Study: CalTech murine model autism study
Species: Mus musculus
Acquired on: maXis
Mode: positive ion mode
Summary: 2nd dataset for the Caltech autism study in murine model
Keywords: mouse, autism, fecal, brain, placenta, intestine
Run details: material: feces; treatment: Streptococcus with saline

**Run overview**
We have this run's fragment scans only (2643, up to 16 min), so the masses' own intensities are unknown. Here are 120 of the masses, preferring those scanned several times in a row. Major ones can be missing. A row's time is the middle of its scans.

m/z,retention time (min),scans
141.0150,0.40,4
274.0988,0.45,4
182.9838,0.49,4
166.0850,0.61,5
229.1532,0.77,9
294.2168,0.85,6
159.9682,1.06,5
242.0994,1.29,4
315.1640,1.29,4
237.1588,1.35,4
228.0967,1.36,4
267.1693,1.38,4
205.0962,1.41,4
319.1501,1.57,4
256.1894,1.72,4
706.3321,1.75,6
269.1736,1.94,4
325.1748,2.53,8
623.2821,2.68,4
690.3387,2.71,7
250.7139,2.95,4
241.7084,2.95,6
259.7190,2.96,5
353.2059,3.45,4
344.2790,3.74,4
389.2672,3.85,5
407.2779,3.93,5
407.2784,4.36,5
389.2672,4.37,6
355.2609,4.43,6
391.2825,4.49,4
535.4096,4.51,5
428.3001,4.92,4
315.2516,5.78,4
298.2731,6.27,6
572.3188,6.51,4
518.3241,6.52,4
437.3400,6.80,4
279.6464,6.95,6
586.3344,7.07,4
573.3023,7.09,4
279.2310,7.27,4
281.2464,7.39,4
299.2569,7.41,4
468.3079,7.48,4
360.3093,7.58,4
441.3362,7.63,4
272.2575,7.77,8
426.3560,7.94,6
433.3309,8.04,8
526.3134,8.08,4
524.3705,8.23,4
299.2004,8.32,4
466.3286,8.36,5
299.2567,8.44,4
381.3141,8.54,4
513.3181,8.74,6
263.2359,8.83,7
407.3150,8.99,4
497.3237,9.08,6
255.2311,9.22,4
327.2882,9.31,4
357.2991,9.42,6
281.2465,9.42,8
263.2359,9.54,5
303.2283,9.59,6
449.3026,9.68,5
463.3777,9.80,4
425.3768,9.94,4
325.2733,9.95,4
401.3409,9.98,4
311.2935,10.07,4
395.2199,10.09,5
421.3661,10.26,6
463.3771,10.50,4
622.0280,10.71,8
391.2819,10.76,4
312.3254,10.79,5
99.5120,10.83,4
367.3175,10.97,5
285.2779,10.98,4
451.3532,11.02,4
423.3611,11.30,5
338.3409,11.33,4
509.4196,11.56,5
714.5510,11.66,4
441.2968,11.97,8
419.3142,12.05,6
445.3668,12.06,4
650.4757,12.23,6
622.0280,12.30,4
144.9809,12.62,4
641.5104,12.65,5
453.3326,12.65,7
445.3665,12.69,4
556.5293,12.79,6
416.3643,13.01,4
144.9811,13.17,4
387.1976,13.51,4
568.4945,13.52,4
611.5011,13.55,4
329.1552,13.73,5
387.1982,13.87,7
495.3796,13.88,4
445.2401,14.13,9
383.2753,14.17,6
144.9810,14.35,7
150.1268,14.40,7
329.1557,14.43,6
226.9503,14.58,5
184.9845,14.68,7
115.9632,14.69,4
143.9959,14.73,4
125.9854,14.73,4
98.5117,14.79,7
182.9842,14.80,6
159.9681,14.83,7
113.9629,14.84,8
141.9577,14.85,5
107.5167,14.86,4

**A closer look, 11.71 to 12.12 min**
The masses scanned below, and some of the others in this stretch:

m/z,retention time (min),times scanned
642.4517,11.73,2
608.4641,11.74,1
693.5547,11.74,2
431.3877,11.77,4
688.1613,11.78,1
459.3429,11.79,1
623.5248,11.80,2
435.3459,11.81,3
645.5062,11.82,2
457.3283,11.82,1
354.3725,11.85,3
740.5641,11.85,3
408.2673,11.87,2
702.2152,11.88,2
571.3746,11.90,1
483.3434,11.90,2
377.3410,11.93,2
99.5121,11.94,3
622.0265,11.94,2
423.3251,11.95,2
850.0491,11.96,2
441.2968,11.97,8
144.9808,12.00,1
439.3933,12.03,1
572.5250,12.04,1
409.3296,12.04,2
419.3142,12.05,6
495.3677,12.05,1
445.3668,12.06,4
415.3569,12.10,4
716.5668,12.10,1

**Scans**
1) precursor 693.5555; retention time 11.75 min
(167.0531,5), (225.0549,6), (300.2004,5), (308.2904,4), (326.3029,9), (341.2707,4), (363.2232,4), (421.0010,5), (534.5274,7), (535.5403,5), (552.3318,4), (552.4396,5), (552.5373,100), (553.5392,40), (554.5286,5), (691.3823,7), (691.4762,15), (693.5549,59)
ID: Probably PE-Cer 35:0;O3, C37H77N2O7P, as [M+H]+.
Annotated peaks: 693.5549 precursor; 535.5403 C36H71O2+; 326.3029 C20H40NO2+

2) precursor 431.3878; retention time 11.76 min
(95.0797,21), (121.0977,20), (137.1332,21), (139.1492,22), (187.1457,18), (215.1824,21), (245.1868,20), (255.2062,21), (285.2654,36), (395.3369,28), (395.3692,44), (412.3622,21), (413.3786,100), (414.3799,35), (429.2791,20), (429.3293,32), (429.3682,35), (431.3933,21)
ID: Tentative composition C29H51O2+. May be an in-source fragment. Much of the strong signal is not assigned to this ion.

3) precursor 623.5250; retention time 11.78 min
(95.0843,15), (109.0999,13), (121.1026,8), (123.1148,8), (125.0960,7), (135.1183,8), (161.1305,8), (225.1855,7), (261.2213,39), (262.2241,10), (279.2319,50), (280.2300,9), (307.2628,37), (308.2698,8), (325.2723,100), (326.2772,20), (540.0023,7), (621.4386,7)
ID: Ion C38H71O6+, likely [M+H]+ of C38H70O6; structure open. A better scan would help confirm this.
Annotated peaks: 325.2723 C20H37O3+; 307.2628 C20H35O2+; 279.2319 C18H31O2+; 261.2213 C18H29O+; 125.0960 C8H13O+; 109.0999 C8H13+; 95.0843 C7H11+

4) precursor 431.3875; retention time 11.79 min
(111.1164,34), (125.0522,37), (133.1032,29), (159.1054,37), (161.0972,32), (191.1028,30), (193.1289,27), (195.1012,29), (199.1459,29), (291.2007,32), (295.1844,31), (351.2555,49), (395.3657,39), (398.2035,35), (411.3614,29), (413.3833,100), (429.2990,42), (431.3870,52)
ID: Tentative composition C29H51O2+. Much of the strong signal is not assigned to this ion.

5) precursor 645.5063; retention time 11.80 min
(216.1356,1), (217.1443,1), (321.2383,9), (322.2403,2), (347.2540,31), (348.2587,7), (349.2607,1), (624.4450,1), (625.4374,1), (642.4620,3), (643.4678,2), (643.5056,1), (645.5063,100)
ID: Comes out with scan 3, and the two masses fit one molecule, C38H70O6, as [M+H]+ there and [M+Na]+ here. The ion is then C38H70NaO6+.
Annotated peaks: 645.5063 precursor; 347.2540 C20H36NaO3+; 321.2383 C18H34NaO3+
Ranked candidates for C38H70O6 [M+Na]+: CCCCCCCCC1OC1CCCCCCCC(=O)OCCOC(=O)CCCCCCCC1OC1CCCCCCCC (16%); CCCCCCC(O)CC=CCCCCCCCC(=O)OCCOC(=O)CCCCCCCC=CCC(O)CCCCCC (14%); something else (70%)

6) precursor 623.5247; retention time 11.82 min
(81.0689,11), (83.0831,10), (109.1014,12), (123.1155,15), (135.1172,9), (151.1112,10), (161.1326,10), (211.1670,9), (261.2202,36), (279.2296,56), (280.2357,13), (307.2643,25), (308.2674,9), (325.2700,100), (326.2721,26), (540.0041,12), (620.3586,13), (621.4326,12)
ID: Tentative composition C38H71O6+. A better scan would help confirm this.

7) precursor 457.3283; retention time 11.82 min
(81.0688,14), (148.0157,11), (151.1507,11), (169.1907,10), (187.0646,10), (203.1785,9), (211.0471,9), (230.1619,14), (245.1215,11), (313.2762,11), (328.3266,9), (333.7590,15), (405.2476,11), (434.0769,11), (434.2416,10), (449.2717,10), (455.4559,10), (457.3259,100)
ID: Tentative composition C27H46NaO4+. This ion alone may not settle the call.

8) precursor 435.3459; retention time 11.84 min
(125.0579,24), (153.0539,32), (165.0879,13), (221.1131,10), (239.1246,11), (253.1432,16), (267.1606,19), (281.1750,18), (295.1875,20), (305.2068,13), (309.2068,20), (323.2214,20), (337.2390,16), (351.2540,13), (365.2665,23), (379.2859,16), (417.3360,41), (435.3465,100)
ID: Tentative composition C27H47O4+.
Annotated peaks: 435.3465 precursor; 417.3360 C27H45O3+ (loss of H2O); 365.2665 C22H37O4+ (loss of C5H10); 323.2214 C19H31O4+; 295.1875 C17H27O4+; 281.1750 C16H25O4+; 253.1432 C14H21O4+; 153.0539 C8H9O3+

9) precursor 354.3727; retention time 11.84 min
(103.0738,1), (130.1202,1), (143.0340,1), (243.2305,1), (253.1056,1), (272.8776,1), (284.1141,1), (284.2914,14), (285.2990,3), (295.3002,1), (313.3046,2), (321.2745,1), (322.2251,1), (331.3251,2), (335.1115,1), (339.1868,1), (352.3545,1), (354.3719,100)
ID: Tentative composition C23H48NO+.

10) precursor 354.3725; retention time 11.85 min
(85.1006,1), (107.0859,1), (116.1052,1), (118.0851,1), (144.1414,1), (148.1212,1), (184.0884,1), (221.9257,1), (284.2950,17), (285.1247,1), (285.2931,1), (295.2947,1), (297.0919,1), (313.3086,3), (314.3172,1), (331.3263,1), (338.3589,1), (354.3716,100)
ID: Ion C23H48NO+, likely [M+H]+ of C23H47NO; structure open.
Annotated peaks: 354.3716 precursor; 284.2950 C18H38NO+ (loss of C5H10); 107.0859 C8H11+; 85.1006 C6H13+

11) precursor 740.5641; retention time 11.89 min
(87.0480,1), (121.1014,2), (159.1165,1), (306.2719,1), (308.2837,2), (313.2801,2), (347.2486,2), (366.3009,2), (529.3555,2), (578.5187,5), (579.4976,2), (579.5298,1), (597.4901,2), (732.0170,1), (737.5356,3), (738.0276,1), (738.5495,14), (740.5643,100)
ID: Tentative composition C40H79NNaO9+. A better scan would help confirm this.

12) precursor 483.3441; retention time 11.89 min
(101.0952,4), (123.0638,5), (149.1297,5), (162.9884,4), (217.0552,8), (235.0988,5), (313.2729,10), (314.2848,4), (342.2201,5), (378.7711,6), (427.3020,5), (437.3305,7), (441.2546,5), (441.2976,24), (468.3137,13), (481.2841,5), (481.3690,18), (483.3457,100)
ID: Losses from the precursor: C3H6 to 441.2976.

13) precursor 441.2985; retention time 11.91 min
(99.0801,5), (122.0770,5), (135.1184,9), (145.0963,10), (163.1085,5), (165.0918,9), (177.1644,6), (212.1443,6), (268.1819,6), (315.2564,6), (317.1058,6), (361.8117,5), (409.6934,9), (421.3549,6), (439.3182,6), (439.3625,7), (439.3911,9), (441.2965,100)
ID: Tentative composition C26H42NaO4+. This ion alone may not settle the call.

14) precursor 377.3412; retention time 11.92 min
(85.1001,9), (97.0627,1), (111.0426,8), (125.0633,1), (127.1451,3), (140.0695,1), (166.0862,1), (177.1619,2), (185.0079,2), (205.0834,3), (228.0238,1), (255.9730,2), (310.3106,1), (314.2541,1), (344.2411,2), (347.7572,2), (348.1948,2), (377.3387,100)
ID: Tentative composition C25H45O2+. A better scan would help confirm this.

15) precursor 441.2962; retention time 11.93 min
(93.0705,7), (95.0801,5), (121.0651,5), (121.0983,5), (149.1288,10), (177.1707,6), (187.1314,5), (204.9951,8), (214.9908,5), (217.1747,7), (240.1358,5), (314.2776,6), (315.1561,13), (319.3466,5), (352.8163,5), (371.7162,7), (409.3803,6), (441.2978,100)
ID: Tentatively Maxacalcitol, C=C1C(=CC=C2CCCC3(C)C2CCC3C(C)OCCC(C)(C)O)CC(O)CC1O (C26H42O4, [M+Na]+).

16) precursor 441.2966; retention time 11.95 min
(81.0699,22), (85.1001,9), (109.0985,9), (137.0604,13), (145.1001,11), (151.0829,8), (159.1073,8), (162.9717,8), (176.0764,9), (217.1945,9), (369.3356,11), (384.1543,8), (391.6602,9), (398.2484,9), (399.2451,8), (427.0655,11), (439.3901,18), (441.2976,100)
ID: The ion is C26H42NaO4+. This ion alone may not settle the call.

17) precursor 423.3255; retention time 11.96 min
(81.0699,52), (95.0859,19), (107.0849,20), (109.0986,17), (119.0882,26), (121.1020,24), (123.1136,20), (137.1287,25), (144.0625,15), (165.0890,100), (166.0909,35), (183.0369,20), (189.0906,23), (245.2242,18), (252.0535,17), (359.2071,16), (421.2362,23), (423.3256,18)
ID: Tentative composition C29H43O2+. Much of the strong signal is not assigned to this ion.

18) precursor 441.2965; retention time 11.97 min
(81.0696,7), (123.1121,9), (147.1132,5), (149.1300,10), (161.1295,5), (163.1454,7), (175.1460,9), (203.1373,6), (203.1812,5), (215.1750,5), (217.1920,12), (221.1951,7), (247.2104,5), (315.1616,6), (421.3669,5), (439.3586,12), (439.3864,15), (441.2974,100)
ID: Tentative composition C26H42NaO4+. This ion alone may not settle the call.

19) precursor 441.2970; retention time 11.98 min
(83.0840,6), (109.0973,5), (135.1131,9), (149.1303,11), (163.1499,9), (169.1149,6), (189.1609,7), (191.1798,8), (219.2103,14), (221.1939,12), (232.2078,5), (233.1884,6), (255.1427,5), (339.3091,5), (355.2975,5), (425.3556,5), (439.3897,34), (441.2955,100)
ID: Tentative composition C26H42NaO4+. This ion alone may not settle the call.

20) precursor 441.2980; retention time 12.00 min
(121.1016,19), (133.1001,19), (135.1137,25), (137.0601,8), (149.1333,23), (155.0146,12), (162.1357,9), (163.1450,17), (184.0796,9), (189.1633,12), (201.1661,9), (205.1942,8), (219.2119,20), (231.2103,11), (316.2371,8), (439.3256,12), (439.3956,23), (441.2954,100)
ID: Tentative composition C26H42NaO4+. This ion alone may not settle the call.

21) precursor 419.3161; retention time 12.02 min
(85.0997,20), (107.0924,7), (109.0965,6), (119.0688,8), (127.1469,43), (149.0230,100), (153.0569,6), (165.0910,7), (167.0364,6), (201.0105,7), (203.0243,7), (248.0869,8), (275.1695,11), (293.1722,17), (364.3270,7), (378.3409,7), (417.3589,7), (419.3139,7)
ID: Elutes with scan 15, and the two masses fit one molecule, C26H42O4, as [M+Na]+ there and [M+H]+ here. The ion is then C26H43O4+.
Annotated peaks: 419.3139 precursor; 293.1722 C17H25O4+; 165.0910 C10H13O2+; 149.0230 C8H5O3+; 127.1469 C9H19+; 119.0688 C5H11O3+
Ranked candidates for C26H42O4 [M+H]+: Diisononyl phthalate, CC(C)CCCCCCOC(=O)c1ccccc1C(=O)OCCCCCCC(C)C (6%); CCCC(C)(C)CCCOC(=O)c1ccccc1C(=O)OCCCC(C)CC(C)C (4%); bis(4,5-dimethylheptyl) benzene-1,2-dicarboxylate, CCC(C)C(C)CCCOC(=O)c1ccccc1C(=O)OCCCC(C)C(C)CC (4%); bis(3,4,4-trimethylhexyl) benzene-1,2-dicarboxylate, CCC(C)(C)C(C)CCOC(=O)c1ccccc1C(=O)OCCC(C)C(C)(C)CC (3%); Bis(3,5,5-trimethylhexyl) phthalate, CC(CCOC(=O)c1ccccc1C(=O)OCCC(C)CC(C)(C)C)CC(C)(C)C (3%); something else (80%)

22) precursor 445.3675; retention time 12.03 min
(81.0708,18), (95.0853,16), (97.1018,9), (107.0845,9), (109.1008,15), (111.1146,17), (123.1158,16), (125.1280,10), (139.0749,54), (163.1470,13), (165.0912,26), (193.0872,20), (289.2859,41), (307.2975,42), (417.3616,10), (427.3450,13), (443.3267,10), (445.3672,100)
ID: The ion is C29H49O3+. A better scan would help confirm this.
Annotated peaks: 445.3672 precursor; 307.2975 C21H39O+; 289.2859 C21H37+; 163.1470 C12H19+; 139.0749 C8H11O2+; 123.1158 C9H15+; 109.1008 C8H13+; 107.0845 C8H11+; 95.0853 C7H11+
Ranked candidates for C29H48O3 [M+H]+: CC(=CCC1=C(C)C(=O)C2(C)OC2(C)C1=O)CCCC(C)CCCC(C)CCCC(C)C (7%); Cc1c(C)c2c(c(C=O)c1O)CCC(C)(CCCC(C)CCCC(C)CCCC(C)C)O2 (3%); something else (90%)

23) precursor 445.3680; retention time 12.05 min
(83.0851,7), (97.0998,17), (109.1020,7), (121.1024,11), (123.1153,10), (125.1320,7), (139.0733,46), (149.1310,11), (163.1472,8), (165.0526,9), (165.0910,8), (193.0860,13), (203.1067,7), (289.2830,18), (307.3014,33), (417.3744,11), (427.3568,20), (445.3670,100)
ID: The ion is C29H49O3+.

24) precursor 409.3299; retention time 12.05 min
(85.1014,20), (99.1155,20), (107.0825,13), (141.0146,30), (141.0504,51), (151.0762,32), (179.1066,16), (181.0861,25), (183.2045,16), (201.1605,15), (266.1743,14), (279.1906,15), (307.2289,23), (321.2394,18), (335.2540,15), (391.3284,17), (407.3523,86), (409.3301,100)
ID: Low-mass fragments fit 99.1155 C7H15+, 85.1014 C6H13+.

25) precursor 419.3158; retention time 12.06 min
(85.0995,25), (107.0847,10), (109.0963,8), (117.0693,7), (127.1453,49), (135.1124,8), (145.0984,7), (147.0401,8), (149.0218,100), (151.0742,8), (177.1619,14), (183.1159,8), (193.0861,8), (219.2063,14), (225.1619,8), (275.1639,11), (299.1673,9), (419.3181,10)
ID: Comes out with scan 15, and the two masses fit one molecule, C26H42O4, as [M+Na]+ there and [M+H]+ here. That would make the ion C26H43O4+.
Annotated peaks: 419.3181 precursor; 275.1639 C17H23O3+; 225.1619 C17H21+; 193.0861 C11H13O3+; 183.1159 C14H15+; 177.1619 C13H21+; 151.0742 C9H11O2+; 149.0218 C8H5O3+; 117.0693 C9H9+; 107.0847 C8H11+
Ranked candidates for C26H42O4 [M+H]+: Diisononyl phthalate, CC(C)CCCCCCOC(=O)c1ccccc1C(=O)OCCCCCCC(C)C (25%); something else (75%)

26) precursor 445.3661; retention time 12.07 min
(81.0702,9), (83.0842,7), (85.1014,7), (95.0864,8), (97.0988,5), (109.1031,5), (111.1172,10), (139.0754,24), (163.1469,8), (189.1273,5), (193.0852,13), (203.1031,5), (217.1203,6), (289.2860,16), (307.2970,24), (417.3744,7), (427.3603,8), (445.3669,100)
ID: Ion C29H49O3+, likely [M+H]+ of C29H48O3; structure open.
Annotated peaks: 307.2970 C21H39O+; 289.2860 C21H37+; 217.1203 C14H17O2+; 193.0852 C11H13O3+; 189.1273 C13H17O+; 163.1469 C12H19+; 139.0754 C8H11O2+; 111.1172 C8H15+; 85.1014 C6H13+; 83.0842 C6H11+; 81.0702 C6H9+

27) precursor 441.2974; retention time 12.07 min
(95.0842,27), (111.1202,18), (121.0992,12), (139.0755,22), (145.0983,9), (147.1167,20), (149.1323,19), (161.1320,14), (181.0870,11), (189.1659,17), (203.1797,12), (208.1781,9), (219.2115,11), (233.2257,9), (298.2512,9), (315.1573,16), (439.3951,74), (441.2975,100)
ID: The ion is C26H42NaO4+. This ion alone may not settle the call.

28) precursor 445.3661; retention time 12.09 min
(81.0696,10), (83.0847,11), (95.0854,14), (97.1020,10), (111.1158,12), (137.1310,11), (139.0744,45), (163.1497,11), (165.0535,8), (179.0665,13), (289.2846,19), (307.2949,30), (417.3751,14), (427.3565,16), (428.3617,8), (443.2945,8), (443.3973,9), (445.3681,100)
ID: Tentative composition C29H49O3+.

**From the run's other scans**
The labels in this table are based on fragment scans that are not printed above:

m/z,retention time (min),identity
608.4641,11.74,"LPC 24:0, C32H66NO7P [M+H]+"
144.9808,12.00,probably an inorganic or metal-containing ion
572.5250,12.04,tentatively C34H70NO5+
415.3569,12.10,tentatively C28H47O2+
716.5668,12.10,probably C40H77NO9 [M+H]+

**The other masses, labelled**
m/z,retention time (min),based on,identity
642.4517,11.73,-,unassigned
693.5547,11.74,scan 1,"likely PE-Cer 35:0;O3, C37H77N2O7P [M+H]+"
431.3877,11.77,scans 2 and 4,tentatively C29H51O2+ (the spectrum may be mixed)
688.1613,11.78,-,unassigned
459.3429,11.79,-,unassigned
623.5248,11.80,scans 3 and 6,probably C38H70O6 [M+H]+
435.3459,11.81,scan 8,tentatively C27H47O4+
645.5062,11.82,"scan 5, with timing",probably [M+Na]+ of the molecule that gives 623.5248 (C38H70O6)
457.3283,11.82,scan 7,tentatively C27H46NaO4+
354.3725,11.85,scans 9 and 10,probably C23H47NO [M+H]+
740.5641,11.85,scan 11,tentatively C40H79NNaO9+
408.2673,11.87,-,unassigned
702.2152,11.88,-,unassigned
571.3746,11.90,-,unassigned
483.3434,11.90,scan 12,unassigned
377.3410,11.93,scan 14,tentatively C25H45O2+
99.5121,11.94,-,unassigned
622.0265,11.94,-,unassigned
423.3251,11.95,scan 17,tentatively C29H43O2+ (the spectrum may be mixed)
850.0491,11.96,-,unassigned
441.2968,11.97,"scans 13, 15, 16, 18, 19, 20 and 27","tentatively Maxacalcitol, C26H42O4 [M+Na]+"
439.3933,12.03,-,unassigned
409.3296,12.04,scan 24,unassigned
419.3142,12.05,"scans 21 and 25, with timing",probably [M+H]+ of the molecule that gives 441.2968 (tentatively Maxacalcitol)
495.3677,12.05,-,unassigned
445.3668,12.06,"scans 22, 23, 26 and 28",probably C29H48O3 [M+H]+

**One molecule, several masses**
- At 11.80 min, 2 masses probably come from one molecule, C38H70O6: 623.5248 [M+H]+ and 645.5062 [M+Na]+.
- At 11.97 min, 2 masses probably come from one molecule, tentatively Maxacalcitol (C26H42O4): 441.2968 [M+Na]+ and 419.3142 [M+H]+.